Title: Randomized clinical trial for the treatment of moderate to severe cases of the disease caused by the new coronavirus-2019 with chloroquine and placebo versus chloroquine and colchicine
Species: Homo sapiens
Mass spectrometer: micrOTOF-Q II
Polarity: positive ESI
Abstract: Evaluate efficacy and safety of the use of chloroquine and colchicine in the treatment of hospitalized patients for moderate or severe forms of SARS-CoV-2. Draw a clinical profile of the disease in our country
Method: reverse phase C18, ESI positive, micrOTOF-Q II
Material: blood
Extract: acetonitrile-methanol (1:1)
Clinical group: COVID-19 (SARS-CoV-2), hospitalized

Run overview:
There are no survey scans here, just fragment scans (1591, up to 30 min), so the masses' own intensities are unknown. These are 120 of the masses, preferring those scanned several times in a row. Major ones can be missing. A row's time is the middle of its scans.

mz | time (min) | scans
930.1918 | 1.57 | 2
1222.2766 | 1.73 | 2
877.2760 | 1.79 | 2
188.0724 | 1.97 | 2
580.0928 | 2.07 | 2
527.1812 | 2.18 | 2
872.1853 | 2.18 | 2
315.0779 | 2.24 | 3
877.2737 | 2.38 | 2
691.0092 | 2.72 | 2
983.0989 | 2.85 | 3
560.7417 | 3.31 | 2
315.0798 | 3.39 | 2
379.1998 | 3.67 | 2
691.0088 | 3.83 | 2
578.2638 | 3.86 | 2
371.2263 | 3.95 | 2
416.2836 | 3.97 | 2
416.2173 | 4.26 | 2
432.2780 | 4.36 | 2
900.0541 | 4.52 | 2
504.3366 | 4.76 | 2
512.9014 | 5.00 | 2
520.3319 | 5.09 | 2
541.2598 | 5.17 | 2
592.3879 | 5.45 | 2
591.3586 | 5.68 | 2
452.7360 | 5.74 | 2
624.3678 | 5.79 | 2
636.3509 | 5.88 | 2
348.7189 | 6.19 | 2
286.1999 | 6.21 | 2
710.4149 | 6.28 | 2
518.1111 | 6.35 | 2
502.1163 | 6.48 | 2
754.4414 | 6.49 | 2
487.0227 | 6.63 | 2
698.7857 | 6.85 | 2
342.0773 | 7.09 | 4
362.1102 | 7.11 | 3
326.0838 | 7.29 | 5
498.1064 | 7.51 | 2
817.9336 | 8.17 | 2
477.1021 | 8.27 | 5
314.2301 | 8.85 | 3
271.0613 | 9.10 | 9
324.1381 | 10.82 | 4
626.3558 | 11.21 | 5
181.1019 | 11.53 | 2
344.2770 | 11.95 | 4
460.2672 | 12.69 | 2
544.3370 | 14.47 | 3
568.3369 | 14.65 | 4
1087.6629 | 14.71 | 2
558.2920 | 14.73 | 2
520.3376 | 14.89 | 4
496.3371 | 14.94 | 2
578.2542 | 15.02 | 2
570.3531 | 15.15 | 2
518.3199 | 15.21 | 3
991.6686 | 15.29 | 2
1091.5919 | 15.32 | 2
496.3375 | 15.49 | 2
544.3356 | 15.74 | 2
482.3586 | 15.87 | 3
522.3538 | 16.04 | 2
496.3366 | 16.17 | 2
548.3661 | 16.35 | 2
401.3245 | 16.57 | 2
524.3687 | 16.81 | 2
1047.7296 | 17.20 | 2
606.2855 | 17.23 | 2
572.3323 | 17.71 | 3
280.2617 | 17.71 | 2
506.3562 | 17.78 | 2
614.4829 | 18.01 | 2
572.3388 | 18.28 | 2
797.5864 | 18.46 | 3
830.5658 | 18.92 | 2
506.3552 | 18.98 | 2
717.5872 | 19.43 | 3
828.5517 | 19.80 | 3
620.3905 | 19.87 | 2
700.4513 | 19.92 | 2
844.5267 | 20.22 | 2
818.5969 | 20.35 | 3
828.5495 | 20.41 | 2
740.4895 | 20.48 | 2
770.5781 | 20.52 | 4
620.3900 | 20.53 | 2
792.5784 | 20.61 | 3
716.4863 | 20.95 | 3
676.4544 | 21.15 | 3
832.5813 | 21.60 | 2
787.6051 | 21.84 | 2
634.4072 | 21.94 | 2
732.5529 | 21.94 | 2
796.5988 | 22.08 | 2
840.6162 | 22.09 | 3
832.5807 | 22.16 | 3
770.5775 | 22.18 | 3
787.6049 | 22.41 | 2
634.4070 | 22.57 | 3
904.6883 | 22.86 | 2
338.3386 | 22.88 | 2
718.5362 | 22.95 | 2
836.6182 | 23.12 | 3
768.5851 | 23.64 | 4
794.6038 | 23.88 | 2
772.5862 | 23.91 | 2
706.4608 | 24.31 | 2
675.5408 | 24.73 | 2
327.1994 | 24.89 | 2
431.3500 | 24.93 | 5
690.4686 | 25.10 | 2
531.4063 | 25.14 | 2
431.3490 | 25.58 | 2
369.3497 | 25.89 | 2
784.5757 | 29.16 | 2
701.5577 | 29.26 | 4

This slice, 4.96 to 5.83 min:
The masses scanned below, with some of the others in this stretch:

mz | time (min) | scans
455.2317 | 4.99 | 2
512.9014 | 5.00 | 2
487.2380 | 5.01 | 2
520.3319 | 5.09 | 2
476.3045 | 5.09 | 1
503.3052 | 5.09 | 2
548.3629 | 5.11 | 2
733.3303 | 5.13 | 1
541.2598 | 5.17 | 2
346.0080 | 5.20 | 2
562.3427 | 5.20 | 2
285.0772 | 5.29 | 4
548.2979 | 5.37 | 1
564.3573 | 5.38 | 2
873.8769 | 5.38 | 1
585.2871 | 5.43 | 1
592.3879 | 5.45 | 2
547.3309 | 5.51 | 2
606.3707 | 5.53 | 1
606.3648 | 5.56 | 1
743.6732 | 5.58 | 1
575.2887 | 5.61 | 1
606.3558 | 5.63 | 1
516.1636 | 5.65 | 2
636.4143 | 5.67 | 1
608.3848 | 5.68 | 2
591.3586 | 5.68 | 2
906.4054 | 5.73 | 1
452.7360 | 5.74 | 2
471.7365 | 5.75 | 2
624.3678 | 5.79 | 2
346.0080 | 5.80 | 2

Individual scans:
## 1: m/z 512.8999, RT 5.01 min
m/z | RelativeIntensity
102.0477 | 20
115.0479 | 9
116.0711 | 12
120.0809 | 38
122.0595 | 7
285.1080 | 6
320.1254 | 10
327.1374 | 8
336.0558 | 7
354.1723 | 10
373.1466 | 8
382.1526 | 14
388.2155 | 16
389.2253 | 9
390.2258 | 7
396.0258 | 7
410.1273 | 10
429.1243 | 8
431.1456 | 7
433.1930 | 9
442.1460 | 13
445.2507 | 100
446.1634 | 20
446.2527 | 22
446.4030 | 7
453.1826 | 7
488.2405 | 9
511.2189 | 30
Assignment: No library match. Formula: undetermined. Small ions: 120.0809 C8H10N+, 116.0711 C5H10NO2+. Commonly read as 120.0809 (phenylalanine immonium), though other structures fit.

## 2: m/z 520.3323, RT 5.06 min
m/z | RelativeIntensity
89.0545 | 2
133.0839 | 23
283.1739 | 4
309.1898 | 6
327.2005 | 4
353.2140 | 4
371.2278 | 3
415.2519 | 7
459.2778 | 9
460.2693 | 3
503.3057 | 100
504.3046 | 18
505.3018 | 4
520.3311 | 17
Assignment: [M+NH4]+ of C22H46O12, probably undecaethylene glycol, OCCOCCOCCOCCOCCOCCOCCOCCOCCOCCOCCO. Class: Organooxygen compounds.
Chance of each structure for C22H46O12 [M+NH4]+:
  0.83 undecaethylene glycol, OCCOCCOCCOCCOCCOCCOCCOCCOCCOCCOCCO
  0.17 none of these
Peak formulas, by exact mass:
  520.3311 precursor
  504.3046 C21H46NO12+
  503.3057 C22H47O12+
  459.2778 C20H43O11+ (piece *OCCOCCOCCOCCOCCOCCOCCOCCOCCOCCO)
  415.2519 C18H39O10+ (piece *OCCOCCOCCOCCOCCOCCOCCOCCOCCO)
  283.1739 C12H27O7+ (piece *OCCOCCOCCOCCOCCOCCO)
  133.0839 C6H13O3+ (piece *CCOCCOCCO)

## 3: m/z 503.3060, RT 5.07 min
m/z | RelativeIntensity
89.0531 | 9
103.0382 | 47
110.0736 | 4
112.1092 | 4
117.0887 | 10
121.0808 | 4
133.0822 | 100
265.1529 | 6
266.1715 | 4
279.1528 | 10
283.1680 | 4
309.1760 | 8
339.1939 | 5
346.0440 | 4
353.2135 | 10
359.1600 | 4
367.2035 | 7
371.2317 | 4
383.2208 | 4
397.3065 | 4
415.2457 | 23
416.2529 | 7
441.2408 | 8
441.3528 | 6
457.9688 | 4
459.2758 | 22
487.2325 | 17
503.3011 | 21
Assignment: Elutes with scan 2, and together they fit one molecule, C22H46O12, as [M+NH4]+ there and [M+H]+ here. That would make the ion C22H47O12+.

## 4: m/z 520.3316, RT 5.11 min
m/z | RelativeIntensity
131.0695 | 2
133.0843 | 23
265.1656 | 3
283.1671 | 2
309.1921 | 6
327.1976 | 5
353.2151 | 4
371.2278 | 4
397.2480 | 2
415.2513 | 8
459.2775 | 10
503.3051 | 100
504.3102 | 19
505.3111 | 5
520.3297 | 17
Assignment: [M+NH4]+ of C22H46O12, probably undecaethylene glycol, OCCOCCOCCOCCOCCOCCOCCOCCOCCOCCOCCO. Class: Organooxygen compounds.
Chance of each structure for C22H46O12 [M+NH4]+:
  0.84 undecaethylene glycol, OCCOCCOCCOCCOCCOCCOCCOCCOCCOCCOCCO
  0.16 none of these
Peak formulas, by exact mass:
  520.3297 precursor
  503.3051 C22H47O12+
  459.2775 C20H43O11+ (piece *OCCOCCOCCOCCOCCOCCOCCOCCOCCOCCO)
  415.2513 C18H39O10+ (piece *OCCOCCOCCOCCOCCOCCOCCOCCOCCO)
  327.1976 C14H31O8+ (piece *OCCOCCOCCOCCOCCOCCOCCO)
  133.0843 C6H13O3+ (piece *CCOCCOCCO)

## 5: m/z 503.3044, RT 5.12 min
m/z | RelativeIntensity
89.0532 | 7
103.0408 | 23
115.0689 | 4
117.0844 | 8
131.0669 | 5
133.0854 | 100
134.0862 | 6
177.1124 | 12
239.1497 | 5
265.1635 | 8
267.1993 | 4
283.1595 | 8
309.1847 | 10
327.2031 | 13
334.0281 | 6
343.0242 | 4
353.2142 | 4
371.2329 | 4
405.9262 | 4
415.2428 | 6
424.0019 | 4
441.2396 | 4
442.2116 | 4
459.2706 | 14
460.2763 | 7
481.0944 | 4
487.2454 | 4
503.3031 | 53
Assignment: Elutes with scan 2, and the two masses fit one molecule, C22H46O12, as [M+NH4]+ there and [M+H]+ here. [M+H]+ of C22H46O12, probably undecaethylene glycol, OCCOCCOCCOCCOCCOCCOCCOCCOCCOCCOCCO. Class: Organooxygen compounds.
Chance of each structure for C22H46O12 [M+H]+:
  0.85 undecaethylene glycol, OCCOCCOCCOCCOCCOCCOCCOCCOCCOCCOCCO
  0.15 none of these
Peak formulas, by exact mass:
  503.3031 precursor
  327.2031 C14H31O8+ (piece *OCCOCCOCCOCCOCCOCCOCCO)
  265.1635 C12H25O6+ (piece *CCOCCOCCOCCOCCOCCO)
  239.1497 C10H23O6+ (piece *OCCOCCOCCOCCOCCO)
  177.1124 C8H17O4+ (piece *CCOCCOCCOCCO)
  133.0854 C6H13O3+ (piece *CCOCCOCCO)

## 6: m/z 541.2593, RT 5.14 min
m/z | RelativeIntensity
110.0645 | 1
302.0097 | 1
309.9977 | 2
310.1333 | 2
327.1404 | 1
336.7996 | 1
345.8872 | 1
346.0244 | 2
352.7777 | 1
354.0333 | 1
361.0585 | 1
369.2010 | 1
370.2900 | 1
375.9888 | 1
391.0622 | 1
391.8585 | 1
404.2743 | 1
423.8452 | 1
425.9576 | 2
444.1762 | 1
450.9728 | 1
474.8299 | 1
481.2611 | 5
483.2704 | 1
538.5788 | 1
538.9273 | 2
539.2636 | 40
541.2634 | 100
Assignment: Elutes with scan 2, and the two masses fit one molecule, C22H46O12, as [M+NH4]+ there and [M+K]+ here. So this ion is probably C22H46KO12+.

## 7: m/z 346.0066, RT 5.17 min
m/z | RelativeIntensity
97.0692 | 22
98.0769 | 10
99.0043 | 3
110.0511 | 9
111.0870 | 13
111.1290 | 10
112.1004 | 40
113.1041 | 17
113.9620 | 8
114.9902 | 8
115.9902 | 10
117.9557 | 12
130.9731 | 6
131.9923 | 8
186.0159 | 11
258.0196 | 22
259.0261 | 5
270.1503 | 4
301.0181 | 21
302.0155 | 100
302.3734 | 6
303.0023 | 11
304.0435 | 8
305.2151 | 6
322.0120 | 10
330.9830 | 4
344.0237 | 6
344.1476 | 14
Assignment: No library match. Formula: undetermined. Precursor loses HNCO to 303.0023, CO2 to 302.0155.

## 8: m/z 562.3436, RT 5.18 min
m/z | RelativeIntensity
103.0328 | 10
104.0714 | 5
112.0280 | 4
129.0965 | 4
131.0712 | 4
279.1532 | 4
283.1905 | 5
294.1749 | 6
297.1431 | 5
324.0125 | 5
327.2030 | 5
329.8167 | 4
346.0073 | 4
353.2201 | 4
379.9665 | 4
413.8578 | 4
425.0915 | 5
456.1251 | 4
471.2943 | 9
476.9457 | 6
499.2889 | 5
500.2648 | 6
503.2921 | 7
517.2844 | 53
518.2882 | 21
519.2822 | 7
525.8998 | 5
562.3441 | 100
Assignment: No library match. Formula: undetermined. Precursor loses C2H7N to 517.2844. Small ions: 104.0714 C4H10NO2+.

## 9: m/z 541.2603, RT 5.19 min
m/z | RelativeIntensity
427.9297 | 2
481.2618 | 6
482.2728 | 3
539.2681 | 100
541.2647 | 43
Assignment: Appears at about the same time as scan 2, and together they fit one molecule, C22H46O12, as [M+NH4]+ there and [M+K]+ here. The ion is then C22H46KO12+.

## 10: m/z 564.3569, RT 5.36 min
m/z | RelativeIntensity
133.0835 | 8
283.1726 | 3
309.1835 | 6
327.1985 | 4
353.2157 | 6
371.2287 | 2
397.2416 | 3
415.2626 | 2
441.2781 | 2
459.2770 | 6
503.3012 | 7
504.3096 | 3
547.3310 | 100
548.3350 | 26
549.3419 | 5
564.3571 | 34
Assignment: [M+NH4]+ of C24H50O13, probably dodecaethylene glycol, OCCOCCOCCOCCOCCOCCOCCOCCOCCOCCOCCOCCO. Class: Organooxygen compounds.
Chance of each structure for C24H50O13 [M+NH4]+:
  0.80 dodecaethylene glycol, OCCOCCOCCOCCOCCOCCOCCOCCOCCOCCOCCOCCO
  0.20 none of these
Peak formulas, by exact mass:
  564.3571 precursor
  547.3310 C24H51O13+
  503.3012 C22H47O12+ (piece *OCCOCCOCCOCCOCCOCCOCCOCCOCCOCCOCCO)
  459.2770 C20H43O11+ (piece *OCCOCCOCCOCCOCCOCCOCCOCCOCCOCCO)
  309.1835 C21H25O2+

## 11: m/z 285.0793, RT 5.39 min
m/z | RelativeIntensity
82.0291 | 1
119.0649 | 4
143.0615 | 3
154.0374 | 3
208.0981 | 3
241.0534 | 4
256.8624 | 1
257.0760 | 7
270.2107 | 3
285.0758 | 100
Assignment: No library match. Ranked ion formulas (unconfirmed): C14H13N4OS+, score 0.33. Small ions: 82.0291 C4H4NO+.

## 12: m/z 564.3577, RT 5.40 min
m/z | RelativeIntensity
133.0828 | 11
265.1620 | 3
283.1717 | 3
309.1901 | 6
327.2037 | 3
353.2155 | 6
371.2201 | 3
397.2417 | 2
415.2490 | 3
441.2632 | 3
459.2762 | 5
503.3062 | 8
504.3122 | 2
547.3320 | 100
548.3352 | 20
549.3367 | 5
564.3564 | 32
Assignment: [M+NH4]+ of C24H50O13, probably dodecaethylene glycol, OCCOCCOCCOCCOCCOCCOCCOCCOCCOCCOCCOCCO. Class: Organooxygen compounds.
Chance of each structure for C24H50O13 [M+NH4]+:
  0.80 dodecaethylene glycol, OCCOCCOCCOCCOCCOCCOCCOCCOCCOCCOCCOCCO
  0.20 none of these
Peak formulas, by exact mass:
  564.3564 precursor
  547.3320 C24H51O13+
  503.3062 C22H47O12+ (piece *OCCOCCOCCOCCOCCOCCOCCOCCOCCOCCOCCO)
  459.2762 C20H43O11+ (piece *OCCOCCOCCOCCOCCOCCOCCOCCOCCOCCO)
  309.1901 C14H29O7+ (piece *CCOCCOCCOCCOCCOCCOCCO)

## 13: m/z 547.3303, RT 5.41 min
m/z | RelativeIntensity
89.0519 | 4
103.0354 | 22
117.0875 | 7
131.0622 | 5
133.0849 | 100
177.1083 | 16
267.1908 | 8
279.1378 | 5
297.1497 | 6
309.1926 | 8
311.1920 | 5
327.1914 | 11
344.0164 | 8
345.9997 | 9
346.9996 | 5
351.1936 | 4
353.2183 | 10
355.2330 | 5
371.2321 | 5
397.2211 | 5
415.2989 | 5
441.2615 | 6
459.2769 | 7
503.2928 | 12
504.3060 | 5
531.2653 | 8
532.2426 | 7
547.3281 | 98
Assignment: Ion formula probably C24H51O13+. Another ion of the same compound would help confirm this.
Peak formulas, by exact mass:
  547.3281 precursor
  459.2769 C20H43O11+
  355.2330 C16H35O8+
  353.2183 C16H33O8+
  309.1926 C14H29O7+
  297.1497 C19H21O3+
  279.1378 C19H19O2+
  133.0849 C6H13O3+

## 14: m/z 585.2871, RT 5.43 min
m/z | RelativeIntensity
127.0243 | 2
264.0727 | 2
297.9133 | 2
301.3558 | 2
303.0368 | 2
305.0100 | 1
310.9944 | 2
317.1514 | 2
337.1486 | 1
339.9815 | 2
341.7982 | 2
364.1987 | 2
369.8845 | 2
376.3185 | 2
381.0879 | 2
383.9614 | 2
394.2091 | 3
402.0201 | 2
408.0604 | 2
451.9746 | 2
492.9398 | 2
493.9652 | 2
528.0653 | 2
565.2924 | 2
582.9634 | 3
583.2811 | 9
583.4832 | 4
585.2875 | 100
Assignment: Comes out with scan 10, and the two masses fit one molecule, C24H50O13, as [M+NH4]+ there and [M+K]+ here. The ion is then C24H50KO13+.

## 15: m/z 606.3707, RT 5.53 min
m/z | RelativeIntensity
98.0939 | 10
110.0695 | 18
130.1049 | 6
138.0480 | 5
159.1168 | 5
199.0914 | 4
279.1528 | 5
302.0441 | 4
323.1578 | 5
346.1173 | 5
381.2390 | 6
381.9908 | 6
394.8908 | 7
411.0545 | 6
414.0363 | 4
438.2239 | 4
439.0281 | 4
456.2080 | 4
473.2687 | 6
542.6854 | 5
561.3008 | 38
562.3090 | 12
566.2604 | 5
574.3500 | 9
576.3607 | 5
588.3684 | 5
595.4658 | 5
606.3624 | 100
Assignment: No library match. Formula: undetermined. Precursor loses CH2O to 576.3607. Small ions: 159.1168 C12H15+.

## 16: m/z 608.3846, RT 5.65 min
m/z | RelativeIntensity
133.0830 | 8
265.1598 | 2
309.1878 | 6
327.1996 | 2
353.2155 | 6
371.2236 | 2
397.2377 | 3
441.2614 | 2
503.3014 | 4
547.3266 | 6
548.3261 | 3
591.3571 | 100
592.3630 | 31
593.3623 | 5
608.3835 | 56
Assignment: [M+NH4]+ of C26H54O14, probably HO-PEG13-OH, OCCOCCOCCOCCOCCOCCOCCOCCOCCOCCOCCOCCOCCO.
Chance of each structure for C26H54O14 [M+NH4]+:
  0.75 HO-PEG13-OH, OCCOCCOCCOCCOCCOCCOCCOCCOCCOCCOCCOCCOCCO
  0.25 none of these
Peak formulas, by exact mass:
  608.3835 precursor
  591.3571 C26H55O14+
  547.3266 C24H51O13+ (piece *OCCOCCOCCOCCOCCOCCOCCOCCOCCOCCOCCOCCO)
  503.3014 C22H47O12+ (piece *OCCOCCOCCOCCOCCOCCOCCOCCOCCOCCOCCO)
  309.1878 C14H29O7+ (piece *CCOCCOCCOCCOCCOCCOCCO)

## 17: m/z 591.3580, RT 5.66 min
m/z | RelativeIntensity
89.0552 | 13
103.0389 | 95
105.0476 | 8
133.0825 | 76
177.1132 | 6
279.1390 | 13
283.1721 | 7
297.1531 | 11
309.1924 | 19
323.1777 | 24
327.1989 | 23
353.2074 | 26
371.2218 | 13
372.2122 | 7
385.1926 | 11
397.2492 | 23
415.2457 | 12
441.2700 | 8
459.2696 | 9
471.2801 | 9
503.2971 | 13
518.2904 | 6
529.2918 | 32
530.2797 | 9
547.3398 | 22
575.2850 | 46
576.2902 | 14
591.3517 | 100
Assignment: Appears at about the same time as scan 16, and together they fit one molecule, C26H54O14, as [M+NH4]+ there and [M+H]+ here. So this ion is probably C26H55O14+.

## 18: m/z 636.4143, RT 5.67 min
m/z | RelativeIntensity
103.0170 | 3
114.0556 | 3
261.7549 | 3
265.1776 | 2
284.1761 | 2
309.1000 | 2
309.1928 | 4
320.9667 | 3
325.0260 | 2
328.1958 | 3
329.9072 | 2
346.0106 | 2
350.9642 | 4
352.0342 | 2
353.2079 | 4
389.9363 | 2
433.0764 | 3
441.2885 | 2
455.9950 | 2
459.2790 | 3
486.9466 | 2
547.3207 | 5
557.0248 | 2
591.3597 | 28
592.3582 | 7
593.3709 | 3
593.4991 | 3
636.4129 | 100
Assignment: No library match. Formula: undetermined. Precursor loses C2H7N to 591.3597. Small ions: 114.0556 C5H8NO2+.

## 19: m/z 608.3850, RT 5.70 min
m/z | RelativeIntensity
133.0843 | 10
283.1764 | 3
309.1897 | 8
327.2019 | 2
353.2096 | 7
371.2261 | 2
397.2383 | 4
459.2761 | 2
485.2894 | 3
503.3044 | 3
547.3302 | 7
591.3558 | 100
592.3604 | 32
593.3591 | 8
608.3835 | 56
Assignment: [M+NH4]+ of C26H54O14, probably HO-PEG13-OH, OCCOCCOCCOCCOCCOCCOCCOCCOCCOCCOCCOCCOCCO.
Chance of each structure for C26H54O14 [M+NH4]+:
  0.75 HO-PEG13-OH, OCCOCCOCCOCCOCCOCCOCCOCCOCCOCCOCCOCCOCCO
  0.25 none of these
Peak formulas, by exact mass:
  608.3835 precursor
  591.3558 C26H55O14+
  547.3302 C24H51O13+ (piece *OCCOCCOCCOCCOCCOCCOCCOCCOCCOCCOCCOCCO)
  309.1897 C14H29O7+ (piece *CCOCCOCCOCCOCCOCCOCCO)
  133.0843 C6H13O3+ (piece *CCOCCOCCO)

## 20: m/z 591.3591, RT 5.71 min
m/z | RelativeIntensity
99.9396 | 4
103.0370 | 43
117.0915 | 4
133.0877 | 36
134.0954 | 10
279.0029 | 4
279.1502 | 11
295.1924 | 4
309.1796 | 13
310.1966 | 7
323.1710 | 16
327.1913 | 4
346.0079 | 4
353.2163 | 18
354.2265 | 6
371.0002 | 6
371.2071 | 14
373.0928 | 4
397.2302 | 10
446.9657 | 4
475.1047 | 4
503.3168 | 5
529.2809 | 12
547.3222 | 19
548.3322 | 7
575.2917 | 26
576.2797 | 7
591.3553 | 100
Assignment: Comes out with scan 16, and the two masses fit one molecule, C26H54O14, as [M+NH4]+ there and [M+H]+ here. So this ion is probably C26H55O14+.

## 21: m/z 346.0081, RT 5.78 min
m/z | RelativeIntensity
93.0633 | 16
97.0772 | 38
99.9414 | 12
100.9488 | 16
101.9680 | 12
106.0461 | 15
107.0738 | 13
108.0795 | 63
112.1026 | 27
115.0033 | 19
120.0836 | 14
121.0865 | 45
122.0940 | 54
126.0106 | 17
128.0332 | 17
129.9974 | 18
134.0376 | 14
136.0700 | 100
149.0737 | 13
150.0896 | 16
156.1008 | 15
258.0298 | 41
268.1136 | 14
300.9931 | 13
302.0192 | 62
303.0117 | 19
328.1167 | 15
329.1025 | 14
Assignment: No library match. Formula: undetermined. Precursor loses CO2 to 302.0192. Small ions: 97.0772 C5H9N2+.

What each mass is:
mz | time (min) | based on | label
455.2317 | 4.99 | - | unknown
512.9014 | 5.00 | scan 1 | unknown
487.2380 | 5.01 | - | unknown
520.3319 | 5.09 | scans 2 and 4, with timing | probably [M+NH4]+ of the molecule that gives 503.3052 (likely undecaethylene glycol), usually a lab contaminant
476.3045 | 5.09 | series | probably a PEG-type polymer or detergent, one of a series 44.026 Da apart in neutral mass
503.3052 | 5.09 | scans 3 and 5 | likely undecaethylene glycol, C22H46O12 [M+H]+, usually a lab contaminant
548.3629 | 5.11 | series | probably a PEG-type polymer or detergent, one of a series 44.026 Da apart in neutral mass
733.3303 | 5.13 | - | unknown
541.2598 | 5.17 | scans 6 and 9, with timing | probably [M+K]+ of the molecule that gives 503.3052 (likely undecaethylene glycol), usually a lab contaminant
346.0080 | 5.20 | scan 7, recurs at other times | unknown (perhaps background, or a peak's tail)
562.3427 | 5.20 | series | probably a PEG-type polymer or detergent, one of a series 44.026 Da apart in neutral mass
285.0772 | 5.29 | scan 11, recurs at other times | unknown (perhaps background, or a peak's tail)
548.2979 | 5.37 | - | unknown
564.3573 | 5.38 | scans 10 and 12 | likely dodecaethylene glycol, C24H50O13 [M+NH4]+, usually a lab contaminant
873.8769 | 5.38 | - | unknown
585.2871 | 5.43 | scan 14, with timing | probably [M+K]+ of the molecule that gives 564.3573 (likely dodecaethylene glycol), usually a lab contaminant
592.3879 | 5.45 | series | probably a PEG-type polymer or detergent, one of a series 44.026 Da apart in neutral mass
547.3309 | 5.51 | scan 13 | tentatively C24H51O13+, in a PEG-type series, so probably a contaminant
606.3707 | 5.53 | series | probably a PEG-type polymer or detergent, one of a series 44.026 Da apart in neutral mass
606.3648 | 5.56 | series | probably a PEG-type polymer or detergent, one of a series 44.026 Da apart in neutral mass
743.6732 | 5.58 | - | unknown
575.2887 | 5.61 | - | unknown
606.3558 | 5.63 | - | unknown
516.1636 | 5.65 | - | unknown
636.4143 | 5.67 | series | probably a PEG-type polymer or detergent, one of a series 44.026 Da apart in neutral mass
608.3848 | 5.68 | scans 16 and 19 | likely HO-PEG13-OH, C26H54O14 [M+NH4]+, usually a lab contaminant
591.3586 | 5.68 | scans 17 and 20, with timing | probably [M+H]+ of the molecule that gives 608.3848 (likely HO-PEG13-OH), usually a lab contaminant
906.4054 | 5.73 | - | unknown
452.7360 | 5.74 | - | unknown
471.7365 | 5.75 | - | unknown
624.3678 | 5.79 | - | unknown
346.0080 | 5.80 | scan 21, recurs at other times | unknown (perhaps background, or a peak's tail)

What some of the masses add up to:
- At 5.09 min, 3 masses probably come from one molecule, likely undecaethylene glycol (C22H46O12), usually a lab contaminant: 503.3052 [M+H]+, 520.3319 [M+NH4]+ and 541.2598 [M+K]+.
- At 5.38 min, 2 masses probably come from one molecule, likely dodecaethylene glycol (C24H50O13), usually a lab contaminant: 564.3573 [M+NH4]+ and 585.2871 [M+K]+.
- At 5.68 min, 2 masses probably come from one molecule, likely HO-PEG13-OH (C26H54O14), usually a lab contaminant: 608.3848 [M+NH4]+ and 591.3586 [M+H]+.